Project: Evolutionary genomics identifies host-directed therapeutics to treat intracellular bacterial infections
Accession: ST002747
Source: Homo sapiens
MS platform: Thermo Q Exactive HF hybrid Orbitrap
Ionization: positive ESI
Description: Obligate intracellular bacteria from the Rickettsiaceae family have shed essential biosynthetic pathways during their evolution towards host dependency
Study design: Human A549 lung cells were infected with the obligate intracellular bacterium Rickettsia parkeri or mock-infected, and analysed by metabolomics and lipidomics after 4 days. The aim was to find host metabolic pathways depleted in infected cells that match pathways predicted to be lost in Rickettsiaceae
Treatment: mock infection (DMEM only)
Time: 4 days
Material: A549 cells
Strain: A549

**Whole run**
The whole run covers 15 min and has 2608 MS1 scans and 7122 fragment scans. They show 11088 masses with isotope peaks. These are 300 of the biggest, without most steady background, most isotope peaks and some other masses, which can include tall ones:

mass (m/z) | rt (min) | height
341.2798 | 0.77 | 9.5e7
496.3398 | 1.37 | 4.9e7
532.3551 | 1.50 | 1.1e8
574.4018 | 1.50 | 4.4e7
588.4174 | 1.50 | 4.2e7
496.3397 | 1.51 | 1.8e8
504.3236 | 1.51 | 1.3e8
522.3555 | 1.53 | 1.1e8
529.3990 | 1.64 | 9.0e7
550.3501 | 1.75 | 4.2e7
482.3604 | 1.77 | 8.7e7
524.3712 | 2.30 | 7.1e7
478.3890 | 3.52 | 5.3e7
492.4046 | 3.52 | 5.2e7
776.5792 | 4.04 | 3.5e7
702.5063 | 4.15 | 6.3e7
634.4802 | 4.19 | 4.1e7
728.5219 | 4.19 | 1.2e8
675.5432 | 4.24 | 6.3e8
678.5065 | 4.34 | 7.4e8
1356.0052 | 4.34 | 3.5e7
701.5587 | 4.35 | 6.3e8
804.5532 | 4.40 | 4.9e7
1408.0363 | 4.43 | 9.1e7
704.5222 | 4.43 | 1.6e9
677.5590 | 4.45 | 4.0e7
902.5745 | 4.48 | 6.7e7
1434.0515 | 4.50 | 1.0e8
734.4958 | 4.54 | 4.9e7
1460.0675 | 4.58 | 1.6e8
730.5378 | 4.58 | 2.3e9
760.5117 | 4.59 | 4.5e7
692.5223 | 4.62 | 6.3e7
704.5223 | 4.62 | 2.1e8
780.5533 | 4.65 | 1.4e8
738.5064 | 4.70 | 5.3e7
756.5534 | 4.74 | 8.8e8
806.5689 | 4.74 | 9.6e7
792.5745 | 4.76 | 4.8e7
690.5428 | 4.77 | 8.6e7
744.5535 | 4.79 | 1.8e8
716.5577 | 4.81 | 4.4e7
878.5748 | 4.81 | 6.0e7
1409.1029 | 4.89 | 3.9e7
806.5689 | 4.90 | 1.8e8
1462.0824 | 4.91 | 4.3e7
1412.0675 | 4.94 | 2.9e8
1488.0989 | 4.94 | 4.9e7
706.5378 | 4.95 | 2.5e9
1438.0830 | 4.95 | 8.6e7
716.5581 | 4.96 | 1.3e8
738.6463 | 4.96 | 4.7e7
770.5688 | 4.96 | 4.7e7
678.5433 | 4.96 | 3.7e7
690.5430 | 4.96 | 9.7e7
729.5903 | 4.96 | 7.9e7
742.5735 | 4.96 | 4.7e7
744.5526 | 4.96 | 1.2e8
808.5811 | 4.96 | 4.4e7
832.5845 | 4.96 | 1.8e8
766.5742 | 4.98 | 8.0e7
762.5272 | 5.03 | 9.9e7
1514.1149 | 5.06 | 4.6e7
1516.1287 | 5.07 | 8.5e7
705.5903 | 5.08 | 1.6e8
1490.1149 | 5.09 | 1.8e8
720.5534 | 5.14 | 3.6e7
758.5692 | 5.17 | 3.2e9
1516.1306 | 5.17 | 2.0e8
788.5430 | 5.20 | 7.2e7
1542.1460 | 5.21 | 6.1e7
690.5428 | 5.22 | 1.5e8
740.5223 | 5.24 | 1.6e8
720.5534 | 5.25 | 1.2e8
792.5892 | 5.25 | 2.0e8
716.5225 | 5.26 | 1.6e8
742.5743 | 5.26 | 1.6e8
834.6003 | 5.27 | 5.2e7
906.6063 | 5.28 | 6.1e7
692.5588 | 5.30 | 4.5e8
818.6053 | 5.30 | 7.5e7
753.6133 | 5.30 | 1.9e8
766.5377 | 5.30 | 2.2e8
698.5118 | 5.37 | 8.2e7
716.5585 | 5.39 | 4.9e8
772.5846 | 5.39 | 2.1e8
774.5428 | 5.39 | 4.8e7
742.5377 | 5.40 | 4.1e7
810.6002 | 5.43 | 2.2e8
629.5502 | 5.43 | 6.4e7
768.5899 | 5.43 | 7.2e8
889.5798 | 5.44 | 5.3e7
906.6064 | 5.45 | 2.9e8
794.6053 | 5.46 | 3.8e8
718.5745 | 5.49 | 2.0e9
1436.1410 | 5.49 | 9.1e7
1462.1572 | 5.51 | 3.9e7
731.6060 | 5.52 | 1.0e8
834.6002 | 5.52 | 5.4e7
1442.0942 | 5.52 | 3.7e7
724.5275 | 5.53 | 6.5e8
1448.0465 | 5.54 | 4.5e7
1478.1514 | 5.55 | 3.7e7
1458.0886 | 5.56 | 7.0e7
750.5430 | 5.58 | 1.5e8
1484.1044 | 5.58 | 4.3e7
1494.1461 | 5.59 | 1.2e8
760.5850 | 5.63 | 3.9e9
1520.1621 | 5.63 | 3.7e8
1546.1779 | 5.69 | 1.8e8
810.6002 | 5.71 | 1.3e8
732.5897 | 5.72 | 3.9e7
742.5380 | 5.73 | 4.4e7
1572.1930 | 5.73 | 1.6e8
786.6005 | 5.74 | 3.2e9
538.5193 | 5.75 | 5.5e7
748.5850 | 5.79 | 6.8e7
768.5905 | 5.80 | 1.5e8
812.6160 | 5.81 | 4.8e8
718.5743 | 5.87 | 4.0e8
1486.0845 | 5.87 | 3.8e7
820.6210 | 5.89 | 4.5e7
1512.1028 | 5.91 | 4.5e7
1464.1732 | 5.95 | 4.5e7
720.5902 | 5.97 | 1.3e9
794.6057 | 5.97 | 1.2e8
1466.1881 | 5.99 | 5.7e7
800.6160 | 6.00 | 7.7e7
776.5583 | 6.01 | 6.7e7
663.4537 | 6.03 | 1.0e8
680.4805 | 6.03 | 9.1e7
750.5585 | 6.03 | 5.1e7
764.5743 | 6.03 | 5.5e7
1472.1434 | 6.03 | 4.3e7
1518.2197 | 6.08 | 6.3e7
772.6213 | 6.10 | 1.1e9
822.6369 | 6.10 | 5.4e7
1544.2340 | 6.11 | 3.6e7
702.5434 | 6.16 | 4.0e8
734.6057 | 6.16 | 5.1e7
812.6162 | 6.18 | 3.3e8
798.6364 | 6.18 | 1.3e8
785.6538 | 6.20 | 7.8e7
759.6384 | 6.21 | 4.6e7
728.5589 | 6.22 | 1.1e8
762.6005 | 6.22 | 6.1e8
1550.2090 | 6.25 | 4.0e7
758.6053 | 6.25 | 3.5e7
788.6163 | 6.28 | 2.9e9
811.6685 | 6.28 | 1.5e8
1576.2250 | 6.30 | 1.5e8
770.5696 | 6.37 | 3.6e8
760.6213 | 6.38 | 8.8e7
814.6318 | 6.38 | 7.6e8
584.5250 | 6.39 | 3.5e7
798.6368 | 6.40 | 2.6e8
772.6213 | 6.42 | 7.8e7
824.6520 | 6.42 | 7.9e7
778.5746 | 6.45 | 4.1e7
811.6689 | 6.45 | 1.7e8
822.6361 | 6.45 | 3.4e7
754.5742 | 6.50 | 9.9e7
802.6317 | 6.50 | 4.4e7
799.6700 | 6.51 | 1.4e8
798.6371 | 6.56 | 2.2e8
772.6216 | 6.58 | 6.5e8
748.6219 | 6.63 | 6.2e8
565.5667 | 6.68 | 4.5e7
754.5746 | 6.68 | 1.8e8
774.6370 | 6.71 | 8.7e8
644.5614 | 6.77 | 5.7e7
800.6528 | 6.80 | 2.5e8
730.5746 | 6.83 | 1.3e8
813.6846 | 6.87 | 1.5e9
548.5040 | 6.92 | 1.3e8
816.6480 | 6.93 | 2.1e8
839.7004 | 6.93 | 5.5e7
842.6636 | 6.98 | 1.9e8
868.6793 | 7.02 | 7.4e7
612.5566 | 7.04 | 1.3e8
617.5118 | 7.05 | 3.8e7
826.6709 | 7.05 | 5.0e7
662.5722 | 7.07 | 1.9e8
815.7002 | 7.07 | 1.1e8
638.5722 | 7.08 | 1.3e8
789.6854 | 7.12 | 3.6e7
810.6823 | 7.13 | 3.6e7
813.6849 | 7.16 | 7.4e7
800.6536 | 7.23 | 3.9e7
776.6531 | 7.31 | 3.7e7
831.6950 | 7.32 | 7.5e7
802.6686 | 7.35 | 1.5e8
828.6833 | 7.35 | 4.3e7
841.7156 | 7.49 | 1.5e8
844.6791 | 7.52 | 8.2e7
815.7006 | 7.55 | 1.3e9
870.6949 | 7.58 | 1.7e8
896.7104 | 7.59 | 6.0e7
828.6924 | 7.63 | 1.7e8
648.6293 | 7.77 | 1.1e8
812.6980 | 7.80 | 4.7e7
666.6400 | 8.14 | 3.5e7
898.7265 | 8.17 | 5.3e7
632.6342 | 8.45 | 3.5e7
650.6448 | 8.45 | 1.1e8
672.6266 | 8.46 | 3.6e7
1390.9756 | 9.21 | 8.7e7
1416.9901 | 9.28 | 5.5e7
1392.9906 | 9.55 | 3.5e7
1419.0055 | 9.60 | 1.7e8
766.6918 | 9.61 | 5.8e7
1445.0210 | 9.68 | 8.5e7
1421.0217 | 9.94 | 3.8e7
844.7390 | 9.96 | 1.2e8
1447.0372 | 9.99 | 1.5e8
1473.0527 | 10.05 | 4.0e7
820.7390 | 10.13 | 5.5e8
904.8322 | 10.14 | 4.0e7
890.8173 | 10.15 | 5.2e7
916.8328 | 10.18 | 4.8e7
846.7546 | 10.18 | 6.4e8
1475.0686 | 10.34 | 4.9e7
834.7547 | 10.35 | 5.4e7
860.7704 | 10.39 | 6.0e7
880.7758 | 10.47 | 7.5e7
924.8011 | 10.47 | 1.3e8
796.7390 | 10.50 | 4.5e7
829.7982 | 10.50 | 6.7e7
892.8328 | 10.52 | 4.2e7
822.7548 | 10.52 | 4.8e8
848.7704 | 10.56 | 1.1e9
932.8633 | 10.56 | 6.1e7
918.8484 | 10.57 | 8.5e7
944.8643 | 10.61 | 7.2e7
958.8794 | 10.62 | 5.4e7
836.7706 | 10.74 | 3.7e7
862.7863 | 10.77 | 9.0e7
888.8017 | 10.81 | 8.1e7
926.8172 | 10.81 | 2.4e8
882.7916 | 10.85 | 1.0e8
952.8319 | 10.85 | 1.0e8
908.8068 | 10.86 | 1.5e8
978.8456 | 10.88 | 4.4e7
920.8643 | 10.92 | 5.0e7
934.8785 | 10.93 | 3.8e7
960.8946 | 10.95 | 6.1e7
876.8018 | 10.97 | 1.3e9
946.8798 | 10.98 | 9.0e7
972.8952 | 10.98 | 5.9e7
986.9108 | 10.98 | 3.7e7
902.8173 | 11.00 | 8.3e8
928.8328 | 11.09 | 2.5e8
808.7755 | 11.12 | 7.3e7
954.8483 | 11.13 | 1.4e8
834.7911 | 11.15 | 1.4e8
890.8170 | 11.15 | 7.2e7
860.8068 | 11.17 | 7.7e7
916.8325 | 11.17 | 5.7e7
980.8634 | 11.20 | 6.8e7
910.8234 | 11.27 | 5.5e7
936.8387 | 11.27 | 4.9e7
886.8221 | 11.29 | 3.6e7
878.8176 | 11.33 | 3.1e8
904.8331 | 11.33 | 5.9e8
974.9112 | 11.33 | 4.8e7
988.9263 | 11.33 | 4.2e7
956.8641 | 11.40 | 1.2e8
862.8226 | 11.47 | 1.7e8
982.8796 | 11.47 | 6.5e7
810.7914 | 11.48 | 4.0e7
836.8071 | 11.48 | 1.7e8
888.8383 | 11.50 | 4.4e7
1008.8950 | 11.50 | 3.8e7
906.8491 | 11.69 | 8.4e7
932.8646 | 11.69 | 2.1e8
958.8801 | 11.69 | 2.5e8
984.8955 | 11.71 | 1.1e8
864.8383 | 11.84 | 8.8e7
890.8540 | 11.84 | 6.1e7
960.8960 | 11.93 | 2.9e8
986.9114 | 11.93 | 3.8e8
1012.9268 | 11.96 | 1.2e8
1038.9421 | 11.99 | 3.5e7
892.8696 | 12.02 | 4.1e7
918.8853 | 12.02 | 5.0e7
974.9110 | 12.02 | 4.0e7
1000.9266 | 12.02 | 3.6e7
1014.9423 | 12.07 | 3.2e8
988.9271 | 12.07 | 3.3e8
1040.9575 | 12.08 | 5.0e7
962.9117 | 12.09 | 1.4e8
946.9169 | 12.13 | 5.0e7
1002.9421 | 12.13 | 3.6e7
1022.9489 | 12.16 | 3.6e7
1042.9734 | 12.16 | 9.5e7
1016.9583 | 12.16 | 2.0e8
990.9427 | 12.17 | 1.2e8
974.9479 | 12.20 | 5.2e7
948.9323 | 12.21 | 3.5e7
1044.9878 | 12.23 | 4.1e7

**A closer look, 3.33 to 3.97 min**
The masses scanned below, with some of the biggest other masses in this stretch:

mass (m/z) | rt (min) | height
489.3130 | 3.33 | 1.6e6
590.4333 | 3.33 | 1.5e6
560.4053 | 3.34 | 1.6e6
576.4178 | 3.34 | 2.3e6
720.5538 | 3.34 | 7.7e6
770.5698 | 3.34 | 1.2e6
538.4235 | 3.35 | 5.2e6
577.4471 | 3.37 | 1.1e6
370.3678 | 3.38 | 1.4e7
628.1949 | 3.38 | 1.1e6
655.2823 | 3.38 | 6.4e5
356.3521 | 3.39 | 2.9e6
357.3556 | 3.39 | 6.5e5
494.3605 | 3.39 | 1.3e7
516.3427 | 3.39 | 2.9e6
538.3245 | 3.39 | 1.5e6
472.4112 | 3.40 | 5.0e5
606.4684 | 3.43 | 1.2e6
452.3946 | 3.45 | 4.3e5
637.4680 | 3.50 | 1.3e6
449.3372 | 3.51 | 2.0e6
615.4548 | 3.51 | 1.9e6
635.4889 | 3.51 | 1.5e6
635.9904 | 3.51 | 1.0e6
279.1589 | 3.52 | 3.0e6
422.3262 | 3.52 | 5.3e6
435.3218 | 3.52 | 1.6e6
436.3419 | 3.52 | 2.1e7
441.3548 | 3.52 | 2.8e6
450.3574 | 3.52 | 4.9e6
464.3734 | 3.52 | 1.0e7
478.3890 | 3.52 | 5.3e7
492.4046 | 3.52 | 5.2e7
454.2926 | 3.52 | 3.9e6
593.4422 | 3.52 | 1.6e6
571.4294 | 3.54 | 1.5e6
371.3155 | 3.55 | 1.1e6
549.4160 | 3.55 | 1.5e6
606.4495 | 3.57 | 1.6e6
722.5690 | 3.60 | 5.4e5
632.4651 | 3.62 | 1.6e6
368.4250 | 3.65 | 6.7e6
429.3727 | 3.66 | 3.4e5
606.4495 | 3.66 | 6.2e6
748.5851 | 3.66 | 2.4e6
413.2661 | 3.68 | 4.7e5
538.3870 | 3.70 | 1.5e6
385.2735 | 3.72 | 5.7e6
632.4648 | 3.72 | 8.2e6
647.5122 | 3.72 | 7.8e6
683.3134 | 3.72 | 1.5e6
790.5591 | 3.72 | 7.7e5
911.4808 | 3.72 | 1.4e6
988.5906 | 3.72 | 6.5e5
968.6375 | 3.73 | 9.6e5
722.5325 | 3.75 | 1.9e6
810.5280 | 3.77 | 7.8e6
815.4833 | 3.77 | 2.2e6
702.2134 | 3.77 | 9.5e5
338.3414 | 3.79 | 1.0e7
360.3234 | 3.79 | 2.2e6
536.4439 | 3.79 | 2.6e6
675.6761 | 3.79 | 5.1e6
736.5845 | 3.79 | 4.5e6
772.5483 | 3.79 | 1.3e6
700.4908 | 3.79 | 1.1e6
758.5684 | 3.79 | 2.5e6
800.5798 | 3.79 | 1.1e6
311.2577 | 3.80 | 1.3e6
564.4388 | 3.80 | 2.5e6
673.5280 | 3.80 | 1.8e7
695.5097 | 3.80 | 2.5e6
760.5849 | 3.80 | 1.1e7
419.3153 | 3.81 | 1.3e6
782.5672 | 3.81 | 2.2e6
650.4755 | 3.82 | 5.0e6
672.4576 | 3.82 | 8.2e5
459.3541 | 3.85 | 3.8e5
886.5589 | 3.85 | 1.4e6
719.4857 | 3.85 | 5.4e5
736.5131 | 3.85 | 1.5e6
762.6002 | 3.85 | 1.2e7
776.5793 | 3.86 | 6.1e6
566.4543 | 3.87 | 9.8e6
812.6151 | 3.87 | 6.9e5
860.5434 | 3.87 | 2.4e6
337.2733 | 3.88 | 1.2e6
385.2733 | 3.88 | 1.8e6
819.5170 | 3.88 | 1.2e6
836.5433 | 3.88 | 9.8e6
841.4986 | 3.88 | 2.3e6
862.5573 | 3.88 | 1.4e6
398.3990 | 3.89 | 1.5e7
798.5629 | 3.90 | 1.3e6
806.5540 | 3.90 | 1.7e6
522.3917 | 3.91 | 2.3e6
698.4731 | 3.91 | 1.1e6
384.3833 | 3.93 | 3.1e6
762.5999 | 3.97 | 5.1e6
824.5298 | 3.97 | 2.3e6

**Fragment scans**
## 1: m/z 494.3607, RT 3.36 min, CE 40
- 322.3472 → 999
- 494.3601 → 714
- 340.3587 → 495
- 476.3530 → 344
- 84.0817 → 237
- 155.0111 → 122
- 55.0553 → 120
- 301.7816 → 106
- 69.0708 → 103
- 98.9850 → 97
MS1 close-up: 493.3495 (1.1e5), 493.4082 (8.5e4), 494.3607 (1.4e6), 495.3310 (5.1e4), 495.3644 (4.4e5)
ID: Precursor loses H2O to 476.3530. Low-mass fragments fit 84.0817 C5H10N+, 69.0708 C5H9+. Possible markers: 84.0817 (lysine or pipecolate immonium).

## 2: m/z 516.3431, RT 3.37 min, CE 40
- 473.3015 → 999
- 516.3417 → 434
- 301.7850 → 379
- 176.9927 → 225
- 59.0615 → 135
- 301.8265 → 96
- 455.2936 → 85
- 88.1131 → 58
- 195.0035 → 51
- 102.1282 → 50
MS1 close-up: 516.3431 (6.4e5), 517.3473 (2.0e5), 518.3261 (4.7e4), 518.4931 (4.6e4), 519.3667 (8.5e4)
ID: A weak lead: LPE O-20:1, C25H52NO6P, [M+Na]+.
Fragment ions:
88.1131: C5H14N+
102.1282: C6H16N+
176.9927: C3H7NaO5P+
195.0035: C3H9NaO6P+
455.2936: C23H45NaO5P+ (C2H7NO lost)
473.3015: C23H47NaO6P+ (C2H5N lost)
516.3417: C25H52NNaO6P+ precursor

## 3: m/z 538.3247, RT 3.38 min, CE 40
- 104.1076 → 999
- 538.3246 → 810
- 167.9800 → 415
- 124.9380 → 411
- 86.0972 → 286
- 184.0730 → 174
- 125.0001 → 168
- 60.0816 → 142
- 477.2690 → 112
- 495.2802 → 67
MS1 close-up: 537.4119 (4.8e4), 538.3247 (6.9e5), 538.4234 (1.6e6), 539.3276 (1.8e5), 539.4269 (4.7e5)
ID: Appears at about the same time as scan 2, and together they fit one molecule, C25H52NO6P, as [M+Na]+ there and [M+2Na-H]+ here. Without that clue: Low-mass fragments fit 104.1076 C5H14NO+, 86.0972 C5H12N+, 60.0816 C3H10N+. Possible markers: 104.1076 (choline). The spectrum may be mixed.

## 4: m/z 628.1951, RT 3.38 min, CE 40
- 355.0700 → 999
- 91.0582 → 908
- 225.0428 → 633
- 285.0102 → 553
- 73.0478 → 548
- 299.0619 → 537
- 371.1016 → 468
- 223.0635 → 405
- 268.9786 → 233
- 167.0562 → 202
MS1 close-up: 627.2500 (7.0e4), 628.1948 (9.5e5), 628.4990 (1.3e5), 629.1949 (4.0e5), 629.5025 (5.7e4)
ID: Reads as siloxane background ion.

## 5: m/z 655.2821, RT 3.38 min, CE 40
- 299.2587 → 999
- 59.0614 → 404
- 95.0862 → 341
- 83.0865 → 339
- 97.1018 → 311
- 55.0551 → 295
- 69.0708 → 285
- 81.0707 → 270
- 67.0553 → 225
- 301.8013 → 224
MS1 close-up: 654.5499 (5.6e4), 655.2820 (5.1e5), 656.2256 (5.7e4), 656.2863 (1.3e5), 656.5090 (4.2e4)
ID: Low-mass fragments fit 97.1018 C7H13+, 95.0862 C7H11+, 83.0865 C6H11+, 81.0707 C6H9+, 69.0708 C5H9+.

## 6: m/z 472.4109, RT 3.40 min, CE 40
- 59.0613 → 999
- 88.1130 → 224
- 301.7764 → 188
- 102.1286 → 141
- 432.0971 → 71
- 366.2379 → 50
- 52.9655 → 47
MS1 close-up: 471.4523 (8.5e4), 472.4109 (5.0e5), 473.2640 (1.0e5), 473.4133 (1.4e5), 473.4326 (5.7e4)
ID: Low-mass fragments fit 102.1286 C6H16N+, 88.1130 C5H14N+, 59.0613 C2H7N2+. Tentative formulas, best first: C26H54N3O4+, score 0.13.

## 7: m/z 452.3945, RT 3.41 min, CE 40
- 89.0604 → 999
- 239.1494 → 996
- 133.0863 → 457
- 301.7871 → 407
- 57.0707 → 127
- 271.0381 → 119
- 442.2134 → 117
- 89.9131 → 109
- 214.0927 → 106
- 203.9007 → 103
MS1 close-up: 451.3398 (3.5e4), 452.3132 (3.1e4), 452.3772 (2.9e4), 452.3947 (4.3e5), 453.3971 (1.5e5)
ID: Likely CCCCCCCCCCCCCCOCCOCCOCCOCCOCCO or a close isomer (C24H50O6, [M+NH4]+). Class: Organooxygen compounds.
Fragment ions:
57.0707: C4H9+
239.1494: C10H23O6+

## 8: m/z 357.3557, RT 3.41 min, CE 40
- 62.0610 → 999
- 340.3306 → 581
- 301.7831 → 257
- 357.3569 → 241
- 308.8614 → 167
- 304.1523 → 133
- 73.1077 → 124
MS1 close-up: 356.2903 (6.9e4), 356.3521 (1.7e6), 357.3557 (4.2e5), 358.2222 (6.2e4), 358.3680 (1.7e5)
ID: The ion is C22H46NO2+. What was isolated is the M+1 isotope of that ion.

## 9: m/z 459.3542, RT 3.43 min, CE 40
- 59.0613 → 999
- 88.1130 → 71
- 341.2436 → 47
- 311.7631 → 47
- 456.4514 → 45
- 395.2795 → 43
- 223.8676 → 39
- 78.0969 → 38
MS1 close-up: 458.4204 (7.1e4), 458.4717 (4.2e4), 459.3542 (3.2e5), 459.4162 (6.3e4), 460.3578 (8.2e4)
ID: Low-mass fragments fit 88.1130 C5H14N+, 59.0613 C2H7N2+. Tentative formulas, best first: C23H47N4O5+, score 0.38.

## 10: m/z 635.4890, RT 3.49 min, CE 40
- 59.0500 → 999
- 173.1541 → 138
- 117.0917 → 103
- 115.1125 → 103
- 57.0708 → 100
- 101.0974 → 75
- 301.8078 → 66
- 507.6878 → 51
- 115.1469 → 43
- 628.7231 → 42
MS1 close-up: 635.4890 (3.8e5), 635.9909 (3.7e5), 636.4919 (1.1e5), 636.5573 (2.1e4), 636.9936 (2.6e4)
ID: Tentative formulas, best first: C38H67O7+, score 0.50. Top candidate: [M+H]+ of C38H66O7. Assuming C38H67O7+: fragment formulas: 173.1541 C10H21O2+, 117.0917 C6H13O2+, 115.1125 C7H15O+, 101.0974 C6H13O+, 59.0500 C3H7O+, 57.0708 C4H9+.

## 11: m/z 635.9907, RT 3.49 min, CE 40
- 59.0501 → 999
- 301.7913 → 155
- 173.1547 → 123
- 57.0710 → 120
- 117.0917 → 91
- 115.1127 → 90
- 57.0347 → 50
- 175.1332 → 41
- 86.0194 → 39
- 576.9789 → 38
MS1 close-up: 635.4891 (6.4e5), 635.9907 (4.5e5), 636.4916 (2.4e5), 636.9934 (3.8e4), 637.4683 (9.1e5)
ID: Low-mass fragments fit 173.1547 C10H21O2+, 117.0917 C6H13O2+, 115.1127 C7H15O+, 59.0501 C3H7O+.

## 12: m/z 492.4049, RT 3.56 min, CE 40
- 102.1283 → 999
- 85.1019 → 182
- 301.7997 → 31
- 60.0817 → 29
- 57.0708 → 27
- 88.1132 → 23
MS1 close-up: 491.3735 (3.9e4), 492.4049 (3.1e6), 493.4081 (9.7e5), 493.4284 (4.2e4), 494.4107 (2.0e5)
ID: Tentative composition C30H54NO4+.
Fragment ions:
85.1019: C6H13+

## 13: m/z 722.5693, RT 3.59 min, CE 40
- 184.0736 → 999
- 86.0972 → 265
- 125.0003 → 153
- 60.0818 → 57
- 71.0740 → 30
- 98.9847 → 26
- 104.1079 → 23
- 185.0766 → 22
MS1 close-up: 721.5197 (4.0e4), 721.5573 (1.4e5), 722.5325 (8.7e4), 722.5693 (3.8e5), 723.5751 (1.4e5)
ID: Formula C39H80NO8P ([M+H]+), rings plus double bonds: 1. No structure assigned.
Fragment ions:
60.0818: C3H10N+
86.0972: C5H12N+
125.0003: C2H6O4P+
184.0736: C5H15NO4P+

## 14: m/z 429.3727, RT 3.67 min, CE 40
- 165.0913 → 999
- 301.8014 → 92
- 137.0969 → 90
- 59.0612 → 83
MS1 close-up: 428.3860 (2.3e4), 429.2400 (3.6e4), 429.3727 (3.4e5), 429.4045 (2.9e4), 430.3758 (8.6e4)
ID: Tentative composition C29H49O2+.
Fragment ions:
137.0969: C9H13O+
165.0913: C10H13O2+

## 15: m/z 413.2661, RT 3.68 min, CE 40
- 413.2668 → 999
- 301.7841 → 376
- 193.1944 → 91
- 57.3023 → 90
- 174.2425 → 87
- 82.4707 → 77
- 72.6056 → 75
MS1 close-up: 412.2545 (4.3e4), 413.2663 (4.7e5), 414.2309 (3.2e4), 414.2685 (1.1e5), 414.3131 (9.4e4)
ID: The ion is C24H38NaO4+. A better scan would help confirm this.

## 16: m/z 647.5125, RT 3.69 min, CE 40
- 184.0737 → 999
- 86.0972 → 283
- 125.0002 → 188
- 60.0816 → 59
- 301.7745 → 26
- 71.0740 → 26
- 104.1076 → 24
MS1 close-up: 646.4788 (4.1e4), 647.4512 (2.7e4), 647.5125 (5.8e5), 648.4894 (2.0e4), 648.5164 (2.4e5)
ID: Fragments are those of a sphingomyelin. Mass fits SM 30:1;O2, C35H71N2O6P, as [M+H]+.
Fragment ions:
60.0816: C3H10N+
86.0972: C5H12N+
125.0002: C2H6O4P+
184.0737: C5H15NO4P+

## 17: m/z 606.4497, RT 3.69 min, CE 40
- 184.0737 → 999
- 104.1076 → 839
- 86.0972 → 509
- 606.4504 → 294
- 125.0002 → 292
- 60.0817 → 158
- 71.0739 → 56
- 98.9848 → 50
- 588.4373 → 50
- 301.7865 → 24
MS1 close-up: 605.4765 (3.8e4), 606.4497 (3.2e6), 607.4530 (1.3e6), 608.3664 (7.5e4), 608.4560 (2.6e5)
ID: Level 3: LPC 24:1 | C32H64NO7P | [M+H]+.
Fragment ions:
60.0817: C3H10N+
86.0972: C5H12N+
98.9848: H4O4P+
104.1076: C5H14NO+
125.0002: C2H6O4P+
184.0737: C5H15NO4P+
606.4504: C32H65NO7P+ precursor

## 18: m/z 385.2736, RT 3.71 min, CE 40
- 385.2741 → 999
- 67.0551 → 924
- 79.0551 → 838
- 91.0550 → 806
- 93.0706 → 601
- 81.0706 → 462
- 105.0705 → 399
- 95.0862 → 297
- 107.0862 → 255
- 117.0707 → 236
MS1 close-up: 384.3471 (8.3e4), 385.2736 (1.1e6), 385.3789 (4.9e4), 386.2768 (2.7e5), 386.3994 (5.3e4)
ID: The ion is C25H37O3+. Possibly formed in the source.
Fragment ions:
67.0551: C5H7+
79.0551: C6H7+
81.0706: C6H9+
91.0550: C7H7+
93.0706: C7H9+
95.0862: C7H11+
105.0705: C8H9+
107.0862: C8H11+
117.0707: C9H9+
385.2741: C25H37O3+ precursor

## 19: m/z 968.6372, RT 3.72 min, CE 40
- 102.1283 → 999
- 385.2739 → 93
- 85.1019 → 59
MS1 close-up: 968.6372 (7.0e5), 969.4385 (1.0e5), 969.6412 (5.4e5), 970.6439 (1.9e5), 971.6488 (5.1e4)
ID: Low-mass fragments fit 102.1283 C6H16N+, 85.1019 C6H13+.

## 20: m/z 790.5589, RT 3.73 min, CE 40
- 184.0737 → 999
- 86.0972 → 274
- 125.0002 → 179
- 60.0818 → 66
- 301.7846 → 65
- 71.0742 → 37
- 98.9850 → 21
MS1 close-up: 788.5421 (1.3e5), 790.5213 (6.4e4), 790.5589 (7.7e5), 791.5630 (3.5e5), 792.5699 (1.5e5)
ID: A weak lead: PC 34:2;O2, C42H80NO10P, [M+H]+.
Fragment ions:
60.0818: C3H10N+
86.0972: C5H12N+
125.0002: C2H6O4P+
184.0737: C5H15NO4P+

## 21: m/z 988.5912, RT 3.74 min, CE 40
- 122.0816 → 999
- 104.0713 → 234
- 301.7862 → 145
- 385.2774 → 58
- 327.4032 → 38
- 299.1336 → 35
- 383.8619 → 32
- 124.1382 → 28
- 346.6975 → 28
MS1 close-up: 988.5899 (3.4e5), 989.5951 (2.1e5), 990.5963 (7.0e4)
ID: Low-mass fragments fit 122.0816 C4H12NO3+, 104.0713 C4H10NO2+.

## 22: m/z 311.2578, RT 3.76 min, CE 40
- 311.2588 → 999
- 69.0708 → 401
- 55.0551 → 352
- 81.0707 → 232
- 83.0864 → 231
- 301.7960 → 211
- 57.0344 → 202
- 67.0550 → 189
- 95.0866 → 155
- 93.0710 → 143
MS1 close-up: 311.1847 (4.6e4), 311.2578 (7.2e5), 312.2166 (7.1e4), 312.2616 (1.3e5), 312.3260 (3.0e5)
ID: The ion is C19H35O3+. Class: Glycerolipids. Possibly formed in the source.
Fragment ions:
55.0551: C4H7+
57.0344: C3H5O+
67.0550: C5H7+
69.0708: C5H9+
81.0707: C6H9+
83.0864: C6H11+
93.0710: C7H9+
95.0866: C7H11+
311.2588: C19H35O3+ precursor

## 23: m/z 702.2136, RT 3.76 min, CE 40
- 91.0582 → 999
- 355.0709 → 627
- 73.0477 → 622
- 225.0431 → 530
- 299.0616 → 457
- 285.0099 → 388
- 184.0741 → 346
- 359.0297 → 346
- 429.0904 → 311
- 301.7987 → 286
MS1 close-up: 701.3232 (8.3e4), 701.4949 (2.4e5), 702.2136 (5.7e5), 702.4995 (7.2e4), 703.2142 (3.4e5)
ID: Reads as siloxane background ion.

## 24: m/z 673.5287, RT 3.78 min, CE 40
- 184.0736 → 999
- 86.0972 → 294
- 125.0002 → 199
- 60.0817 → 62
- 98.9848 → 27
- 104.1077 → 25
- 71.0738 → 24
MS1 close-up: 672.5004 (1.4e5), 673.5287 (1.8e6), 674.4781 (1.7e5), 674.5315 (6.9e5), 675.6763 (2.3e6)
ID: Fragments are those of a sphingomyelin. Mass fits SM 32:2;O2, C37H73N2O6P, as [M+H]+.
Fragment ions:
60.0817: C3H10N+
86.0972: C5H12N+
125.0002: C2H6O4P+
184.0736: C5H15NO4P+

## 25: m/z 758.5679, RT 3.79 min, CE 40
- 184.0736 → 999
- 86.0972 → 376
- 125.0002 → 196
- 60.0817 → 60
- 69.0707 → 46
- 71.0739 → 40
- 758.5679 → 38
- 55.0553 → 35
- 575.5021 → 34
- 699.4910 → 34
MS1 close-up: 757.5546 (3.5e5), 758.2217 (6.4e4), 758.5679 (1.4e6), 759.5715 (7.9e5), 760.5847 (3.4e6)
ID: Lipid PC 34:2 (C42H80NO8P, [M+H]+); chains and positions are not fixed.
Fragment ions:
60.0817: C3H10N+
69.0707: C5H9+
86.0972: C5H12N+
125.0002: C2H6O4P+
184.0736: C5H15NO4P+
758.5679: C42H81NO8P+ precursor

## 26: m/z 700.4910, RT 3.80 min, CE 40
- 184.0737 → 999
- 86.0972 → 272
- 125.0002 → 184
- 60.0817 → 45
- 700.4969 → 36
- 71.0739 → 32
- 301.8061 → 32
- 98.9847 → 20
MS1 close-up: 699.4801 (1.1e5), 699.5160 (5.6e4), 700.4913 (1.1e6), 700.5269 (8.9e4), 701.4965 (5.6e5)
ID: PC 30:3, C38H70NO8P, [M+H]+; phosphatidylcholine by its class-specific fragments.
Fragment ions:
60.0817: C3H10N+
86.0972: C5H12N+
125.0002: C2H6O4P+
184.0737: C5H15NO4P+
700.4969: C38H71NO8P+ precursor

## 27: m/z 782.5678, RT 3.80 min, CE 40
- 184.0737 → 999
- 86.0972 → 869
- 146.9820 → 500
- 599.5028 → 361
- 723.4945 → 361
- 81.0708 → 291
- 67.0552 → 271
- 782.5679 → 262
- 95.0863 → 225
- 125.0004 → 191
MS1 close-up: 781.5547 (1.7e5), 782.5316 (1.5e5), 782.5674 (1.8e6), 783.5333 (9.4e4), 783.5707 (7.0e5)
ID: The ion is C42H82NNaO8P+. Class: Glycerophospholipids.
Fragment ions:
67.0552: C5H7+
81.0708: C6H9+
86.0972: C5H12N+
95.0863: C7H11+
146.9820: C2H5NaO4P+
599.5028: C37H68NaO4+ (C5H14NO4P lost)
782.5679: C42H82NNaO8P+ precursor

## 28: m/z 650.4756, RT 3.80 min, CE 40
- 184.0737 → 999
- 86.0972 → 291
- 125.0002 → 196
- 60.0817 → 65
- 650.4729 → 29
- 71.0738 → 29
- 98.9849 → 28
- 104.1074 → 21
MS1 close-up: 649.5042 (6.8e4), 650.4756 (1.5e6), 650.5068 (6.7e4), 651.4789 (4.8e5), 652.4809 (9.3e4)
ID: Lipid: PC 26:0 (C34H68NO8P, [M+H]+).
Fragment ions:
60.0817: C3H10N+
86.0972: C5H12N+
125.0002: C2H6O4P+
184.0737: C5H15NO4P+
650.4729: C34H69NO8P+ precursor

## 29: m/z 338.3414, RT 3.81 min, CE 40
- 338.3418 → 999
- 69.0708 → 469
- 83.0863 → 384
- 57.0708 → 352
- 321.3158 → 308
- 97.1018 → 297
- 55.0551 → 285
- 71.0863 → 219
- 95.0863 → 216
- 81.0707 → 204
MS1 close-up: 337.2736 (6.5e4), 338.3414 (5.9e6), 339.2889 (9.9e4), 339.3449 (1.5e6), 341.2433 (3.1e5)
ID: The ion is C22H44NO+. Class: Fatty Acyls.
Fragment ions:
55.0551: C4H7+
57.0708: C4H9+
69.0708: C5H9+
71.0863: C5H11+
81.0707: C6H9+
83.0863: C6H11+
95.0863: C7H11+
97.1018: C7H13+
338.3418: C22H44NO+ precursor

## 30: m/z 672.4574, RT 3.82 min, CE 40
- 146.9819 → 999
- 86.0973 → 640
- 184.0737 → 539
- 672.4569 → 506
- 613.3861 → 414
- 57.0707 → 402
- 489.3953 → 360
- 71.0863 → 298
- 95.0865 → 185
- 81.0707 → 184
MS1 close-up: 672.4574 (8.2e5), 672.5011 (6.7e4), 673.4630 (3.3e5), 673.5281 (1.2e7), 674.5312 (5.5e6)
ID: Elutes with scan 28, and the two masses fit one molecule, C34H68NO8P, as [M+H]+ there and [M+Na]+ here. From this scan alone: Precursor loses C3H9N to 613.3861. Low-mass fragments fit 95.0865 C7H11+, 86.0973 C5H12N+, 81.0707 C6H9+, 71.0863 C5H11+, 57.0707 C4H9+.

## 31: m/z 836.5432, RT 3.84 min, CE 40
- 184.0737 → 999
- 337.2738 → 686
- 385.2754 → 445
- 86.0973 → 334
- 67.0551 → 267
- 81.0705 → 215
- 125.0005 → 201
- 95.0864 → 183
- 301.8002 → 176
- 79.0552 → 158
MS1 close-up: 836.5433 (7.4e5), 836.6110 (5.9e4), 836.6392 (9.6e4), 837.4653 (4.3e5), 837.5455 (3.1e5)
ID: C46H79NO10P+; most likely C46H78NO10P as [M+H]+. No structure assigned. Class: Glycerophospholipids.
Fragment ions:
67.0551: C5H7+
79.0552: C6H7+
81.0705: C6H9+
86.0973: C5H12N+
95.0864: C7H11+
125.0005: C2H6O4P+
184.0737: C5H15NO4P+
385.2754: C25H37O3+

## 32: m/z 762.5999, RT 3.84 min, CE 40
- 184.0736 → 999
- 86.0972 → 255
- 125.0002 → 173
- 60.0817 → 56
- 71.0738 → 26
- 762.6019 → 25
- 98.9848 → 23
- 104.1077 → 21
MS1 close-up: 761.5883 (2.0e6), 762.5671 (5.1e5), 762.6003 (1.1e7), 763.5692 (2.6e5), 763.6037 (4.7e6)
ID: PC 34:0, C42H84NO8P, [M+H]+; phosphatidylcholine by its class-specific fragments. Only the total of carbons and double bonds is known.
Fragment ions:
60.0817: C3H10N+
86.0972: C5H12N+
125.0002: C2H6O4P+
184.0736: C5H15NO4P+
762.6019: C42H85NO8P+ precursor

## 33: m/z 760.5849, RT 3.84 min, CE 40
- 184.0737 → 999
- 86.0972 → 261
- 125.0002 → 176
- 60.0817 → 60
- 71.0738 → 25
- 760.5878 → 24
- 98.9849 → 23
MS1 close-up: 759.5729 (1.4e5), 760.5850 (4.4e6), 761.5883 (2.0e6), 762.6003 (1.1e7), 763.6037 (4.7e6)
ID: Level 3: PC 34:1 | C42H82NO8P | [M+H]+.
Fragment ions:
60.0817: C3H10N+
86.0972: C5H12N+
125.0002: C2H6O4P+
184.0737: C5H15NO4P+
760.5878: C42H83NO8P+ precursor

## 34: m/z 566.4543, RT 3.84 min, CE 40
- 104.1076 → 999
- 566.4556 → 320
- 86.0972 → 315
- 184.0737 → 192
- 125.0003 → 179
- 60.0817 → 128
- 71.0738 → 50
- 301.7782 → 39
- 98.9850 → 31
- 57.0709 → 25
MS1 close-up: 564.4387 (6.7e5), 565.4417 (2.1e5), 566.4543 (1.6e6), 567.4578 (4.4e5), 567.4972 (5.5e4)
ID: The ion is C30H65NO6P+. Class: Glycerophospholipids.
Fragment ions:
60.0817: C3H10N+
86.0972: C5H12N+
104.1076: C5H14NO+
125.0003: C2H6O4P+
184.0737: C5H15NO4P+
566.4556: C30H65NO6P+ precursor

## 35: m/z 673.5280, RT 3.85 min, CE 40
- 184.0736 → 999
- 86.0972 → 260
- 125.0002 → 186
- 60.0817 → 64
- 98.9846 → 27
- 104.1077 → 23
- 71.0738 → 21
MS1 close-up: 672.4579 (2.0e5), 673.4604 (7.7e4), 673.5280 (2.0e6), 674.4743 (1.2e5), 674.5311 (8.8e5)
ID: sphingomyelin; SM 32:2;O2; C37H73N2O6P; [M+H]+.
Fragment ions:
60.0817: C3H10N+
86.0972: C5H12N+
125.0002: C2H6O4P+
184.0736: C5H15NO4P+

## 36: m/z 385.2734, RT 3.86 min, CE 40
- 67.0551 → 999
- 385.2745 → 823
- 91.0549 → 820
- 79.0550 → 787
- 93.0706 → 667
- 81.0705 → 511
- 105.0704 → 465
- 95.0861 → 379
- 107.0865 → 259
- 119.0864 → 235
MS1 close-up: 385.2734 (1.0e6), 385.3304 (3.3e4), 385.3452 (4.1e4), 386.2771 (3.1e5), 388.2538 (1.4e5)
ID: The ion is C25H37O3+. Possibly formed in the source.
Fragment ions:
67.0551: C5H7+
79.0550: C6H7+
81.0705: C6H9+
91.0549: C7H7+
93.0706: C7H9+
95.0861: C7H11+
105.0704: C8H9+
107.0865: C8H11+
119.0864: C9H11+
385.2745: C25H37O3+ precursor

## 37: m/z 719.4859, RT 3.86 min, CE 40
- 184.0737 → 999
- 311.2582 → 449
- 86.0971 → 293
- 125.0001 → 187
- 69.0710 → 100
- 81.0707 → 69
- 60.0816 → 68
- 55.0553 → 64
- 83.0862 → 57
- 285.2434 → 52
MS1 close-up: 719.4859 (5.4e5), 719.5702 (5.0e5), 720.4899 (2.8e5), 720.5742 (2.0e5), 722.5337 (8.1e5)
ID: Low-mass fragments fit 86.0971 C5H12N+, 83.0862 C6H11+, 81.0707 C6H9+, 60.0816 C3H10N+.

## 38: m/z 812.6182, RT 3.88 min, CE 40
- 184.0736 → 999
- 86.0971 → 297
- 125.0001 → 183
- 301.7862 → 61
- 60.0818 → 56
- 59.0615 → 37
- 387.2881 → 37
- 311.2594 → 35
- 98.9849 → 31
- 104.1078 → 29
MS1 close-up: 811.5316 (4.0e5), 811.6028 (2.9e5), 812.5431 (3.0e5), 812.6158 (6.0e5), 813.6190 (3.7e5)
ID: Lipid: PC 38:3 (C46H86NO8P, [M+H]+).
Fragment ions:
60.0818: C3H10N+
86.0971: C5H12N+
125.0001: C2H6O4P+
184.0736: C5H15NO4P+

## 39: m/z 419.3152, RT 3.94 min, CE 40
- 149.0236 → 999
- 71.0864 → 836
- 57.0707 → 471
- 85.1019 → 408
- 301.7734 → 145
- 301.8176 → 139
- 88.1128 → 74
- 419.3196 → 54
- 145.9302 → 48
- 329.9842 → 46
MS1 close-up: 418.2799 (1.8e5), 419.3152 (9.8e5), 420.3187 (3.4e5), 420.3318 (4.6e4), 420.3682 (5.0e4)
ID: Best formula C26H42O4 as [M+H]+; not identified further.
Fragment ions:
57.0707: C4H9+
71.0864: C5H11+
85.1019: C6H13+
149.0236: C8H5O3+
419.3196: C26H43O4+ precursor

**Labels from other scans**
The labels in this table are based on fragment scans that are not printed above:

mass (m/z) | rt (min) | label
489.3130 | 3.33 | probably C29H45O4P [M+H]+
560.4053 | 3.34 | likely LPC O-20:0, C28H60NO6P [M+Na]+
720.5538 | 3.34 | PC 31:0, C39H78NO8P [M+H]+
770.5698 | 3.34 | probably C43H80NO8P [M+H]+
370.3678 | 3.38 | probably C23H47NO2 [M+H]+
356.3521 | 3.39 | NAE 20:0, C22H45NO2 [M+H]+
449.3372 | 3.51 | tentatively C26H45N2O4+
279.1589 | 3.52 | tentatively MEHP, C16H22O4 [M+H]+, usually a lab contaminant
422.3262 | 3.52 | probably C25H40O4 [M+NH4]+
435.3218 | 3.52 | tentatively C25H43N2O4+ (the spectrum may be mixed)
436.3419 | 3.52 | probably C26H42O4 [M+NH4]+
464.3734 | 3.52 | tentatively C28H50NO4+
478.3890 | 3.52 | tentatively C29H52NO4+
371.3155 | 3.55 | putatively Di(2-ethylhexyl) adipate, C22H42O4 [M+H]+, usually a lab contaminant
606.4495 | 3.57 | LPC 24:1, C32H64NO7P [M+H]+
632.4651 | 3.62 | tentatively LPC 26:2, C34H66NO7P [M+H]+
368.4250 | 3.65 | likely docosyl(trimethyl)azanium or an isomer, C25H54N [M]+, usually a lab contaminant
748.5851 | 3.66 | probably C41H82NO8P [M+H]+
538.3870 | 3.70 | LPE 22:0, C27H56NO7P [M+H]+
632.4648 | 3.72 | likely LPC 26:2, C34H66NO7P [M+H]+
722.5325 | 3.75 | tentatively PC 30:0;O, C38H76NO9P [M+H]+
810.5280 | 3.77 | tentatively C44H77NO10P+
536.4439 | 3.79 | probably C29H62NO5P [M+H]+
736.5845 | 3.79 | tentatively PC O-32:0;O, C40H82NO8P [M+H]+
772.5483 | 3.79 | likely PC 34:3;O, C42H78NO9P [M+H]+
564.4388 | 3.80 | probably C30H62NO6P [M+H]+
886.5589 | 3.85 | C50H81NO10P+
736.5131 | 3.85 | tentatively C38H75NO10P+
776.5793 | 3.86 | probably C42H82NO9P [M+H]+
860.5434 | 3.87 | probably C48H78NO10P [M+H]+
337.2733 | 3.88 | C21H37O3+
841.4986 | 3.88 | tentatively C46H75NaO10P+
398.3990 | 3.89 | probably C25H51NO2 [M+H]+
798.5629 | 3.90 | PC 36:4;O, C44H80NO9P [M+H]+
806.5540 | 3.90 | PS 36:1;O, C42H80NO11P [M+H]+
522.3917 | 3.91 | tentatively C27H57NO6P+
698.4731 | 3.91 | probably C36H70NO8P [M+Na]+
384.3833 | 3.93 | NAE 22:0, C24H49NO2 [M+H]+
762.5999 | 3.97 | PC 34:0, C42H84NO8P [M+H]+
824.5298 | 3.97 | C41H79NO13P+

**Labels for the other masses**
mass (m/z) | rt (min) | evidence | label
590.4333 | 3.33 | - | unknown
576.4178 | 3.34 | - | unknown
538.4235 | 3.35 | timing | probably [M+H]+ of the molecule that gives 560.4053 (likely LPC O-20:0)
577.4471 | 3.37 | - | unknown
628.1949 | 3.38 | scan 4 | probably a siloxane background ion
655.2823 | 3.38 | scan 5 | unknown
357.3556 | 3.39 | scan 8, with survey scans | probably an isotope peak of 356.3521
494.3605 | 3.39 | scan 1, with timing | probably [M+H]+ of the molecule that gives 516.3427 (tentatively LPE O-20:1)
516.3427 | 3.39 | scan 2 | tentatively LPE O-20:1, C25H52NO6P [M+Na]+
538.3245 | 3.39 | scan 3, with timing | probably [M+2Na-H]+ of the molecule that gives 516.3427 (tentatively LPE O-20:1)
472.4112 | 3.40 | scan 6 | unknown
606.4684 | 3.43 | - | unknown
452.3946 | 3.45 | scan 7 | likely CCCCCCCCCCCCCCOCCOCCOCCOCCOCCO or an isomer, C24H50O6 [M+NH4]+, usually a lab contaminant
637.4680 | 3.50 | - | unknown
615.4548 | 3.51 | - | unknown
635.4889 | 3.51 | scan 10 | unknown
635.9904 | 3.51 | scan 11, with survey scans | probably an isotope peak of 635.4889
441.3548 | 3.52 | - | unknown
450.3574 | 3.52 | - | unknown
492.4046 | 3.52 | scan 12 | tentatively C30H54NO4+
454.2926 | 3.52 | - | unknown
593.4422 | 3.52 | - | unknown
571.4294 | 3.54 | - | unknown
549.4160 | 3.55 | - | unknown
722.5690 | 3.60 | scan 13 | probably C39H80NO8P [M+H]+
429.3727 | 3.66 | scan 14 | tentatively C29H49O2+
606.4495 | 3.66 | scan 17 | LPC 24:1, C32H64NO7P [M+H]+
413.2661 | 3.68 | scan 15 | probably C24H38NaO4+
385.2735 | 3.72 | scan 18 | C25H37O3+
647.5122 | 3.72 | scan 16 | SM 30:1;O2, C35H71N2O6P [M+H]+
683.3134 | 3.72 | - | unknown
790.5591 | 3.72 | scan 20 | tentatively PC 34:2;O2, C42H80NO10P [M+H]+
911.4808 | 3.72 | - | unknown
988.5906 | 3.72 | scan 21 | unknown
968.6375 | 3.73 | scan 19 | unknown
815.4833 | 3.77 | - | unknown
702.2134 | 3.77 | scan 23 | probably a siloxane background ion
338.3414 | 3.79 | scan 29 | C22H44NO+, which with 360.3234 and 675.6761 fits [M+H]+ of C22H43NO
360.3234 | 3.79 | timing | probably [M+Na]+ of the molecule that gives 338.3414 (C22H43NO)
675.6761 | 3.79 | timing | probably [2M+H]+ of the molecule that gives 338.3414 (C22H43NO)
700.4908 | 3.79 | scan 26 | PC 30:3, C38H70NO8P [M+H]+
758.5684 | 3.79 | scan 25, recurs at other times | PC 34:2, C42H80NO8P [M+H]+ (perhaps background, or a peak's tail)
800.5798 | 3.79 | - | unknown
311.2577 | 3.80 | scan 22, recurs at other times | C19H35O3+ (perhaps background, or a peak's tail)
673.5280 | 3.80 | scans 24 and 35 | SM 32:2;O2, C37H73N2O6P [M+H]+
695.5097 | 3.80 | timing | probably [M+Na]+ of the molecule that gives 673.5280 (SM 32:2;O2)
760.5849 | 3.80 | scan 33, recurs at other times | PC 34:1, C42H82NO8P [M+H]+ (perhaps background, or a peak's tail)
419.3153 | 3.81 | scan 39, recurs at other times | probably C26H42O4 [M+H]+ (perhaps background, or a peak's tail)
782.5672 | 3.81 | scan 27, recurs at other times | C42H82NNaO8P+ (perhaps background, or a peak's tail)
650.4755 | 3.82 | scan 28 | PC 26:0, C34H68NO8P [M+H]+
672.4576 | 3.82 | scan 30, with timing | probably [M+Na]+ of the molecule that gives 650.4755 (PC 26:0)
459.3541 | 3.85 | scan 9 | unknown
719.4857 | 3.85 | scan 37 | unknown
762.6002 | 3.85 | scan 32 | PC 34:0, C42H84NO8P [M+H]+
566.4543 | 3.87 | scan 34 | C30H65NO6P+
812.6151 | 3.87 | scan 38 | PC 38:3, C46H86NO8P [M+H]+
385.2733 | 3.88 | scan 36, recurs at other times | C25H37O3+ (perhaps background, or a peak's tail)
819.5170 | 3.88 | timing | probably [M+H]+ of the molecule that gives 841.4986 (tentatively C46H75O10P)
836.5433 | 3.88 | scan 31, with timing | probably [M+NH4]+ of the molecule that gives 841.4986 (tentatively C46H75O10P)
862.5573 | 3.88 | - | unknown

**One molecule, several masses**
- At 3.34 min, 2 masses probably come from one molecule, likely LPC O-20:0 (C28H60NO6P): 560.4053 [M+Na]+ and 538.4235 [M+H]+.
- At 3.39 min, 3 masses probably come from one molecule, tentatively LPE O-20:1 (C25H52NO6P): 516.3427 [M+Na]+, 494.3605 [M+H]+ and 538.3245 [M+2Na-H]+.
- At 3.79 min, 3 masses probably come from one molecule, C22H43NO: 338.3414 [M+H]+, 360.3234 [M+Na]+ and 675.6761 [2M+H]+.
- At 3.80 min, 2 masses probably come from one molecule, SM 32:2;O2 (C37H73N2O6P): 673.5280 [M+H]+ and 695.5097 [M+Na]+.
- At 3.82 min, 2 masses probably come from one molecule, PC 26:0 (C34H68NO8P): 650.4755 [M+H]+ and 672.4576 [M+Na]+.
- At 3.88 min, 3 masses probably come from one molecule, C46H75O10P: 841.4986 [M+Na]+, 819.5170 [M+H]+ and 836.5433 [M+NH4]+.